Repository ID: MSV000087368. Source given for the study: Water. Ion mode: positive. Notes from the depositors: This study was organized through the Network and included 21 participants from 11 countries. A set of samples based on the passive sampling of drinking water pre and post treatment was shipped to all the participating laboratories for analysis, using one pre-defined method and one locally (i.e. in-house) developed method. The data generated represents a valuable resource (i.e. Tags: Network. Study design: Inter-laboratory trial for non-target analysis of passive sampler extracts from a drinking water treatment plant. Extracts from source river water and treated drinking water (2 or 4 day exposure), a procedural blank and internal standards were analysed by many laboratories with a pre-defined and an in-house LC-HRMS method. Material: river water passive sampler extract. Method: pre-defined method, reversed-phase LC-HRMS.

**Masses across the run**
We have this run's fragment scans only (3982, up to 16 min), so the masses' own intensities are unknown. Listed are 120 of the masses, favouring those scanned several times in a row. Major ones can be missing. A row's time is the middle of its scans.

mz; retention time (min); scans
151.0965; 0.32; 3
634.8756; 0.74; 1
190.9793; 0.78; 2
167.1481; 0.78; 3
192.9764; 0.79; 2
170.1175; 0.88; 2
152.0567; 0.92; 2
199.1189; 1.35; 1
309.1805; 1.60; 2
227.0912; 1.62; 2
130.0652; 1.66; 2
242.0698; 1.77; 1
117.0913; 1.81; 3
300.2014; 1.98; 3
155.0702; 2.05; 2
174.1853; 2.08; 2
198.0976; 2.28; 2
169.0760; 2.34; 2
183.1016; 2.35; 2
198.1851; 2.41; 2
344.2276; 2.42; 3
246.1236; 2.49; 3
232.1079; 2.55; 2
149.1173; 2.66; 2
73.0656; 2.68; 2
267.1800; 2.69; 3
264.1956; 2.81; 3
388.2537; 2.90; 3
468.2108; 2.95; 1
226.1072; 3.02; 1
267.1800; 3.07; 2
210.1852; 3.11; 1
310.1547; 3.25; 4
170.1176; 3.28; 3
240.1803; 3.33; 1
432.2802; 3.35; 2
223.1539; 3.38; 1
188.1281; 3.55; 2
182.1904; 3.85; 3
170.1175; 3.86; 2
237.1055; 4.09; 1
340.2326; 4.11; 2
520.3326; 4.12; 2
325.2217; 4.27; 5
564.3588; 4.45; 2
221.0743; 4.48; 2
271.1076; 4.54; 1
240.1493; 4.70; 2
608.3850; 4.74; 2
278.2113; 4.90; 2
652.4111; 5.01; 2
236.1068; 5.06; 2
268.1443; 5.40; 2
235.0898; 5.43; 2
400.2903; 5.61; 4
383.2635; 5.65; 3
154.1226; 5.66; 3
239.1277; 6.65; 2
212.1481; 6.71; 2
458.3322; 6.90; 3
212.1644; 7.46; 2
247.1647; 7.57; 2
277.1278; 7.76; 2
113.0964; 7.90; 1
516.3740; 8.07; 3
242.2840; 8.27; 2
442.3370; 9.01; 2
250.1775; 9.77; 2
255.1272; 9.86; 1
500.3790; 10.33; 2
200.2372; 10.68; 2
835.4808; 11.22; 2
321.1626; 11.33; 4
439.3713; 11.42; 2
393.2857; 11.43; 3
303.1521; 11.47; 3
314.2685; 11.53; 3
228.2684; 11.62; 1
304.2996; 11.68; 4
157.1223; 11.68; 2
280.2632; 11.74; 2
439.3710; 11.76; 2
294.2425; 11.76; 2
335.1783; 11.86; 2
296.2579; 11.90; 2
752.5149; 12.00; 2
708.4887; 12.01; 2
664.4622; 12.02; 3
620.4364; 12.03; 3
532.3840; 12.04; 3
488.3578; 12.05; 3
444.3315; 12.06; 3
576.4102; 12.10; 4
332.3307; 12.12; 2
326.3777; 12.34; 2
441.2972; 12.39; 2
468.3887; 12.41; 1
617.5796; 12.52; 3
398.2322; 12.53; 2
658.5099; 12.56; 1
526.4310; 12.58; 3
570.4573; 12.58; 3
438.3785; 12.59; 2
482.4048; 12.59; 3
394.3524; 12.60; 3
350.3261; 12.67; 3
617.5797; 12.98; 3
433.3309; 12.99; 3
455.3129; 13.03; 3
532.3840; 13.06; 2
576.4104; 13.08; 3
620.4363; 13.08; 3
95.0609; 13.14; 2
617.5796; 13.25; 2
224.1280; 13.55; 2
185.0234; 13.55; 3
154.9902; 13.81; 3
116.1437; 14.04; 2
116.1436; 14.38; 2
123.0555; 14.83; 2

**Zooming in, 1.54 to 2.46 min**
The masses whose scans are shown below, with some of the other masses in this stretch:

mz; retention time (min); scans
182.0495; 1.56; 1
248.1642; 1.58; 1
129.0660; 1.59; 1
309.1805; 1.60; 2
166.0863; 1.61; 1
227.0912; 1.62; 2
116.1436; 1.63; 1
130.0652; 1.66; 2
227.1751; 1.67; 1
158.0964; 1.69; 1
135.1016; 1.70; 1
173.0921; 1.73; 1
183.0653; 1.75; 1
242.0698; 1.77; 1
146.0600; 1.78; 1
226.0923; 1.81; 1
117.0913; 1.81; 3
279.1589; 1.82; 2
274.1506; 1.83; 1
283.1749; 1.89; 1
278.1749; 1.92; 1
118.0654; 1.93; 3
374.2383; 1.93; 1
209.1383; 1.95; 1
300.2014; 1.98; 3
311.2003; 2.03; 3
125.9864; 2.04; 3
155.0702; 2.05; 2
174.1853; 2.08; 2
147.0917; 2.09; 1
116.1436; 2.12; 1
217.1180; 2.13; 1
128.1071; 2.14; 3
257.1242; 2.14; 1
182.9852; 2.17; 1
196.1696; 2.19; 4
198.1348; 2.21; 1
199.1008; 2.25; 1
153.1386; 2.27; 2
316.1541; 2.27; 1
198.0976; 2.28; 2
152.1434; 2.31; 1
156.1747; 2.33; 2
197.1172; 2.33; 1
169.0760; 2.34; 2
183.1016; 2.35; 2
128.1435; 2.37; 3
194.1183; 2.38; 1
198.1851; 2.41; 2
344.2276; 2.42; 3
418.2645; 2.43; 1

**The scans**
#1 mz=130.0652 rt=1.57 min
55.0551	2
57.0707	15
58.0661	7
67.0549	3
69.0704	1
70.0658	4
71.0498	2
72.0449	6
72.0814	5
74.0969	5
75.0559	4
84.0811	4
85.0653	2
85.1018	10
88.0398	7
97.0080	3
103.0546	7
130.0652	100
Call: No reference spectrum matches. No confident formula. Neutral losses: HCN to 103.0546. By mass alone: 103.0546 C8H7+.

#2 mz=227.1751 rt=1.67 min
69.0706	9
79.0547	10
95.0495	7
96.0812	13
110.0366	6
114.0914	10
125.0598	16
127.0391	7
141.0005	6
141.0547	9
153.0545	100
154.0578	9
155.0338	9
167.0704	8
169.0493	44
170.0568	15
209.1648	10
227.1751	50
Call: Best ion formula, uncertain: C12H23N2O2+. This ion alone may not settle the call. Much of the strong signal is not assigned to this ion.

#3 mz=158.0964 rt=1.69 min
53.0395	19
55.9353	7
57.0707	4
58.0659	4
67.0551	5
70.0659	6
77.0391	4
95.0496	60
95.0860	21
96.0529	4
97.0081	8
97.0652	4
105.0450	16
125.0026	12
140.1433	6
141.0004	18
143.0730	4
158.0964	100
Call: Best ion formula, uncertain: C11H12N+. The call may need more than this one scan.

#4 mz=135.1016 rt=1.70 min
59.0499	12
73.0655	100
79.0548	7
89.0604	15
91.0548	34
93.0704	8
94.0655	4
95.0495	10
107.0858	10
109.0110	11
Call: Best ion formula, uncertain: C6H15O3+. This ion alone may not settle the call.
Peak assignments: 59.0499: C3H7O+ (loss of C3H8O2); 73.0655: C4H9O+ (loss of C2H6O2); 89.0604: C4H9O2+ (loss of C2H6O)

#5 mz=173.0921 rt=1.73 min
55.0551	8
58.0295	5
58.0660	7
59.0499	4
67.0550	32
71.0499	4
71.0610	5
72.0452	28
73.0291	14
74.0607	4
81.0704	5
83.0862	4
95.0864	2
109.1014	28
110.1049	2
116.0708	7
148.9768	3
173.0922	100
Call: Best ion formula, uncertain: C7H13N2O3+.
Peak assignments: 55.0551: C4H7+; 58.0295: C2H4NO+; 58.0660: C3H8N+; 59.0499: C3H7O+; 67.0550: C5H7+; 71.0499: C4H7O+; 71.0610: C3H7N2+; 72.0452: C3H6NO+; 73.0291: C3H5O2+; 74.0607: C3H8NO+ (loss of C4H5NO2); 81.0704: C6H9+ (loss of CH4N2O3); 83.0862: C6H11+ (loss of CH2N2O3); 116.0708: C5H10NO2+ (loss of C2H3NO); 173.0922: precursor

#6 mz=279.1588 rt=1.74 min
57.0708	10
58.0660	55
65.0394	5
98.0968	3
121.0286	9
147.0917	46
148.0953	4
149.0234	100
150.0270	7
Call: C16H23O4+; most likely C16H22O4 as [M+H]+. No structure assigned. Likely class: Benzene and substituted derivatives.
Peak assignments: 57.0708: C4H9+; 65.0394: C5H5+; 121.0286: C7H5O2+; 149.0234: C8H5O3+
Candidates for C16H22O4 [M+H]+, with the chance of each: Dibutyl phthalate, CCCCOC(=O)c1ccccc1C(=O)OCCCC, p=23%; Diisobutyl phthalate, CC(C)COC(=O)c1ccccc1C(=O)OCC(C)C, p=8%; Octyl hydrogen phthalate, CCCCCCCCOC(=O)c1ccccc1C(=O)O, p=7%; Butyl isobutyl phthalate, CCCCOC(=O)c1ccccc1C(=O)OCC(C)C, p=5%; other, p=57%

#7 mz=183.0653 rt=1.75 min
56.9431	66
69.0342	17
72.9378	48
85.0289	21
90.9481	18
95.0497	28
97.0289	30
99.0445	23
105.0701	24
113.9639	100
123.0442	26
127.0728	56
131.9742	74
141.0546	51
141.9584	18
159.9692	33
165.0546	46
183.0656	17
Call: C9H11O4+; most likely C9H10O4 as [M+H]+. No structure assigned. Much of the strong signal is not assigned to this ion.

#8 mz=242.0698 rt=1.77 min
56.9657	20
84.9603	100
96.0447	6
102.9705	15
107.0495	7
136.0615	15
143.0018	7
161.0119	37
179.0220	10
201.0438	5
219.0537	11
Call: Likely calcium adduct ion: CaC9H16NO4+.

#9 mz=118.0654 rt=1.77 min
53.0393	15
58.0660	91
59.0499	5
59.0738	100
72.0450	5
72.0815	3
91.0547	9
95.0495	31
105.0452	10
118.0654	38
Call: Composition C8H8N+; not identified further.

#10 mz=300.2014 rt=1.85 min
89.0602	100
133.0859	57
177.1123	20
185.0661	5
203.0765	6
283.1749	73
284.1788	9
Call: Best structure, with high confidence: Hexaethylene glycol, OCCOCCOCCOCCOCCOCCO (C12H26O7, [M+NH4]+). Likely class: Organooxygen compounds.
Peak assignments: 89.0602: C4H9O2+ from *CCOCCO; 133.0859: C6H13O3+ from *CCOCCOCCO; 185.0661: C5H13O7+; 283.1749: C12H27O7+ (loss of NH3)
Candidates for C12H26O7 [M+NH4]+, with the chance of each: Hexaethylene glycol, OCCOCCOCCOCCOCCOCCO, p=93%; other, p=7%

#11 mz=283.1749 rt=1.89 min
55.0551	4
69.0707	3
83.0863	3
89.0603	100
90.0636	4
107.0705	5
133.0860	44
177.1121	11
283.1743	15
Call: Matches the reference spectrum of Hexaethylene glycol. Formula C12H26O7, ion [M+H]+, structure OCCOCCOCCOCCOCCOCCO. Compound class: Organic oxygen compounds > Organooxygen compounds.
Peak assignments: 89.0603: C4H9O2+ from *CCOCCO; 133.0860: C6H13O3+ from *CCOCCOCCO; 177.1121: C8H17O4+ from *CCOCCOCCOCCO; 283.1743: precursor

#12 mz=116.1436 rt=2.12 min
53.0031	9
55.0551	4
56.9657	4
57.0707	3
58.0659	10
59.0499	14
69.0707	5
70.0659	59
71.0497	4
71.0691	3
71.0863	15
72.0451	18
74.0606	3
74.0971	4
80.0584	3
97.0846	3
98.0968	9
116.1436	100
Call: Best ion formula, uncertain: C7H18N+. The call may need more than this one scan.

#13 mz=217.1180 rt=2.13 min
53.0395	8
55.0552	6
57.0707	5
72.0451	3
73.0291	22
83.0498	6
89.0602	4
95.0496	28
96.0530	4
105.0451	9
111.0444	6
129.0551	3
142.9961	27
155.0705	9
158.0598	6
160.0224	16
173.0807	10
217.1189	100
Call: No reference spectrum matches. No confident formula. By mass alone: 155.0705 C8H11O3+, 129.0551 C6H9O3+, 111.0444 C6H7O2+, 95.0496 C6H7O+, 89.0602 C4H9O2+, 83.0498 C5H7O+.

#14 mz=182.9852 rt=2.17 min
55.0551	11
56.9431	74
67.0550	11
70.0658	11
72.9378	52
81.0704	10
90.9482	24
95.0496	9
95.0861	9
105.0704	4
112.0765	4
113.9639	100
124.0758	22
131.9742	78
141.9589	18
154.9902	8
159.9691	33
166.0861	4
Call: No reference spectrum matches. No confident formula.

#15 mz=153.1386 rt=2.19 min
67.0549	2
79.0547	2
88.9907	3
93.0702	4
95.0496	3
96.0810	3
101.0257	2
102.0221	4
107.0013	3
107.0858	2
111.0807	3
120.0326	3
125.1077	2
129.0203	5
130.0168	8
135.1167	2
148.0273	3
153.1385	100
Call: Best ion formula, uncertain: C9H17N2+.

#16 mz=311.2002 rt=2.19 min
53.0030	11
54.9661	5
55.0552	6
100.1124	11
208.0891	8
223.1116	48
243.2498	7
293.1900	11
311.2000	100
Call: Tentatively Cannabinol, CCCCCc1cc(O)c2c(c1)OC(C)(C)c1ccc(C)cc1-2 or a related isomer (C21H26O2, [M+H]+).
Peak assignments: 53.0030: C3HO+; 55.0552: C4H7+; 208.0891: C15H12O+•; 223.1116: C16H15O+ (loss of C5H12O); 293.1900: C21H25O+ (loss of H2O); 311.2000: precursor
Candidates for C21H26O2 [M+H]+, with the chance of each: Cannabinol, CCCCCc1cc(O)c2c(c1)OC(C)(C)c1ccc(C)cc1-2, p=24%; COc1ccc2cc3c(cc2c1C(C)=O)C(C)(C)CCC3(C)C, p=3%; Cannabinodiol, C=C(C)c1ccc(C)cc1-c1c(O)cc(CCCCC)cc1O, p=3%; other, p=70%

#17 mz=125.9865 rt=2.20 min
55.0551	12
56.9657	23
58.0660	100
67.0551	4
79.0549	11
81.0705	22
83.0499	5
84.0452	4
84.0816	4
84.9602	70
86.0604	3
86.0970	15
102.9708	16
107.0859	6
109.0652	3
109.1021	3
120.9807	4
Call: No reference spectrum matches. No confident formula.

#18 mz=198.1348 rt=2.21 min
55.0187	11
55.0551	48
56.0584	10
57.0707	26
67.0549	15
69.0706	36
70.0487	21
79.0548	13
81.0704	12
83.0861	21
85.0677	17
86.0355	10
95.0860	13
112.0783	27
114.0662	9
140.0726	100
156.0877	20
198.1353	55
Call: Best ion formula, uncertain: C8H16N5O+. The call may need more than this one scan.
Peak assignments: 55.0187: C3H3O+; 55.0551: C4H7+; 57.0707: C4H9+; 67.0549: C5H7+; 69.0706: C5H9+; 114.0662: C4H8N3O+ (loss of C4H8N2); 156.0877: C5H10N5O+ (loss of C3H6); 198.1353: precursor
Candidates for C8H15N5O [M+H]+, with the chance of each: Atrazine-2-hydroxy, CCNc1nc(O)nc(NC(C)C)n1, p=50%; other, p=50%

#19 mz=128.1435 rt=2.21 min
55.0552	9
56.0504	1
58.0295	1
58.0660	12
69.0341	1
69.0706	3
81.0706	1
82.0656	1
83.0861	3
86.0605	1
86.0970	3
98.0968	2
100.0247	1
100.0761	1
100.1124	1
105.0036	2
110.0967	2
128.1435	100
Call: Best ion formula, uncertain: C8H18N+. The call may need more than this one scan.
Peak assignments: 55.0552: C4H7+ (loss of C4H11N); 56.0504: C3H6N+ (loss of C5H12); 58.0660: C3H8N+ (loss of C5H10); 69.0706: C5H9+ (loss of C3H9N); 83.0861: C6H11+ (loss of C2H7N); 86.0970: C5H12N+ (loss of C3H6); 98.0968: C6H12N+ (loss of C2H6); 100.1124: C6H14N+ (loss of C2H4); 128.1435: precursor
Candidates for C8H17N [M+H]+, with the chance of each: N-ethylhex-2-en-1-amine, CCCC=CCNCC, p=15%; N-Ethyl-hexahydro-1H-azepine, CCN1CCCCCC1, p=4%; other, p=81%

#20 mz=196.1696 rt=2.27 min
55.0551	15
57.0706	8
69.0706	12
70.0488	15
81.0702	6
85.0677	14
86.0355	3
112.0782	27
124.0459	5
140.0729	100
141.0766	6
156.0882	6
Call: Composition C12H22NO+; not identified further. This scan alone may not settle the call. Much of the strong signal is not assigned to this ion.

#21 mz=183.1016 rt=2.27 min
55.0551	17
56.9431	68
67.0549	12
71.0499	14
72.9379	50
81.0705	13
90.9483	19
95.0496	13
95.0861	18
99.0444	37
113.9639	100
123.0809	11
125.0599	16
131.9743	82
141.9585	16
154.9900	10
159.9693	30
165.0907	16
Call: Best ion formula, uncertain: C10H15O3+. Much of the strong signal is not assigned to this ion.

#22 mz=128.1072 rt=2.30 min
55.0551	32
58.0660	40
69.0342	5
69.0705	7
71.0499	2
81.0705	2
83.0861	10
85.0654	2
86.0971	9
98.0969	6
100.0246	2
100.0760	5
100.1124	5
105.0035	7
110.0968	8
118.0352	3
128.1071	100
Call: C7H14NO+; most likely C7H13NO as [M+H]+. No structure assigned.
Peak assignments: 55.0551: C4H7+ (loss of C3H7NO); 58.0660: C3H8N+ (loss of C4H6O); 69.0342: C4H5O+ (loss of C3H9N); 69.0705: C5H9+ (loss of C2H5NO); 71.0499: C4H7O+ (loss of C3H7N); 81.0705: C6H9+ (loss of CH5NO); 83.0861: C6H11+ (loss of CH3NO); 85.0654: C5H9O+ (loss of C2H5N); 86.0971: C5H12N+ (loss of C2H2O); 98.0969: C6H12N+ (loss of CH2O); 100.0760: C5H10NO+ (loss of C2H4); 100.1124: C6H14N+ (loss of CO); 110.0968: C7H12N+ (loss of H2O); 128.1071: precursor

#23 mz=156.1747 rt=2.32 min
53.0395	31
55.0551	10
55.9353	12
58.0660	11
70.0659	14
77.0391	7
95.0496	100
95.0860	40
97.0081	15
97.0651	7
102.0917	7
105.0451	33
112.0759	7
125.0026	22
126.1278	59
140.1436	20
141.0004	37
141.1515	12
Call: Best ion formula, uncertain: C10H22N+. Much of the strong signal is not assigned to this ion.

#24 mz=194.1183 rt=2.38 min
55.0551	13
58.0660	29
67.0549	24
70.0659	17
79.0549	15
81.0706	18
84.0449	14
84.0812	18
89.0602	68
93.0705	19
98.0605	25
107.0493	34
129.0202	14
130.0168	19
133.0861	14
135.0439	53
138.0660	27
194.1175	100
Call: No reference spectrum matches. No confident formula. By mass alone: 107.0493 C7H7O+, 98.0605 C5H8NO+, 93.0705 C7H9+, 89.0602 C4H9O2+, 84.0812 C5H10N+, 84.0449 C4H6NO+, 79.0549 C6H7+. Commonly read as 89.0602 (polyethylene glycol unit), 84.0812 (lysine or pipecolate immonium), 84.0449 (glutamate or glutamine fragment), though other structures fit.

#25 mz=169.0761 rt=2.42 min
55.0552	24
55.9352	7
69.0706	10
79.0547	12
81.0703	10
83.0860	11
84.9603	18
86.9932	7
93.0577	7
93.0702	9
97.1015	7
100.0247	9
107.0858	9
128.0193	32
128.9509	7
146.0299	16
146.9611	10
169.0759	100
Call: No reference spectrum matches. No confident formula. By mass alone: 79.0547 C6H7+.

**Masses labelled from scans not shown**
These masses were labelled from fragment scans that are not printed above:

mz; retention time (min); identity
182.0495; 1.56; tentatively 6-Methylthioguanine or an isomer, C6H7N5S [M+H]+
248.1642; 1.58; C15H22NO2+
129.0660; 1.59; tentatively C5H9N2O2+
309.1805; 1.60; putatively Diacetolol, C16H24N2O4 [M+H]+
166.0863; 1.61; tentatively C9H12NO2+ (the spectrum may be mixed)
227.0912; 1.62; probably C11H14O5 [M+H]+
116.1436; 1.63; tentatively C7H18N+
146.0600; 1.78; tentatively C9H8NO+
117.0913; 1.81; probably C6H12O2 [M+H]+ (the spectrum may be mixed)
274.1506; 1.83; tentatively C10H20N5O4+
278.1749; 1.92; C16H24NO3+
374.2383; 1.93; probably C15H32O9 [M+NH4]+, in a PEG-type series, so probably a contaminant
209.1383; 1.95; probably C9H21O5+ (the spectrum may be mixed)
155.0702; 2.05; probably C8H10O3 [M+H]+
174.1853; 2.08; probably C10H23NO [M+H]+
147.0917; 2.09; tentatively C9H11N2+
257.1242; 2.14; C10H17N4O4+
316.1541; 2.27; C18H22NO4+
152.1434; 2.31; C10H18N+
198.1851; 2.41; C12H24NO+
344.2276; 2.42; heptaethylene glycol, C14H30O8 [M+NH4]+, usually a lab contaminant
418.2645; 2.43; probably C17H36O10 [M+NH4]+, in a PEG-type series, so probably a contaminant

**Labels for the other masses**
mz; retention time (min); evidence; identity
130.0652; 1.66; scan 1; unknown
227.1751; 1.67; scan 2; tentatively C12H23N2O2+ (the spectrum may be mixed)
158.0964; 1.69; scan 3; tentatively C11H12N+
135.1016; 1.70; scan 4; tentatively C6H15O3+
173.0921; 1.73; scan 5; tentatively C7H13N2O3+
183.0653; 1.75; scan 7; probably C9H10O4 [M+H]+ (the spectrum may be mixed)
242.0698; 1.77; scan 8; probably a calcium adduct ion
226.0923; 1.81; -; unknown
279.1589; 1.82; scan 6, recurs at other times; probably C16H22O4 [M+H]+ (perhaps background, or a peak's tail)
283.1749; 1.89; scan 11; putatively Hexaethylene glycol, C12H26O7 [M+H]+, usually a lab contaminant
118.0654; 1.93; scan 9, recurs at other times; probably C8H8N+ (perhaps background, or a peak's tail)
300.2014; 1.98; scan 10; Hexaethylene glycol, C12H26O7 [M+NH4]+, usually a lab contaminant
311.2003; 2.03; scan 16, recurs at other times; tentatively Cannabinol or an isomer, C21H26O2 [M+H]+ (perhaps background, or a peak's tail)
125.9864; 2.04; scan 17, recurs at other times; unknown (perhaps background, or a peak's tail)
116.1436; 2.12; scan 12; tentatively C7H18N+
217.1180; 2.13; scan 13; unknown
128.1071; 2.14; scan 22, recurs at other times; probably C7H13NO [M+H]+ (perhaps background, or a peak's tail)
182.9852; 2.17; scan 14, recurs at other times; unknown (perhaps background, or a peak's tail)
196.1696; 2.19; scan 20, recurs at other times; probably C12H22NO+ (the spectrum may be mixed) (perhaps background, or a peak's tail)
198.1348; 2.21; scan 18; tentatively C8H16N5O+
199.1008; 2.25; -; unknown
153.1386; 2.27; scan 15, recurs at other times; tentatively C9H17N2+ (perhaps background, or a peak's tail)
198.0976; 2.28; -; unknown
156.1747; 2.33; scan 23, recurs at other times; tentatively C10H22N+ (the spectrum may be mixed) (perhaps background, or a peak's tail)
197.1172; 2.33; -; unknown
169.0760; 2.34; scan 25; unknown
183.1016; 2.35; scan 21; tentatively C10H15O3+ (the spectrum may be mixed)
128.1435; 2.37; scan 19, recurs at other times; tentatively C8H18N+ (perhaps background, or a peak's tail)
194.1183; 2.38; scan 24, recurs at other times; unknown (perhaps background, or a peak's tail)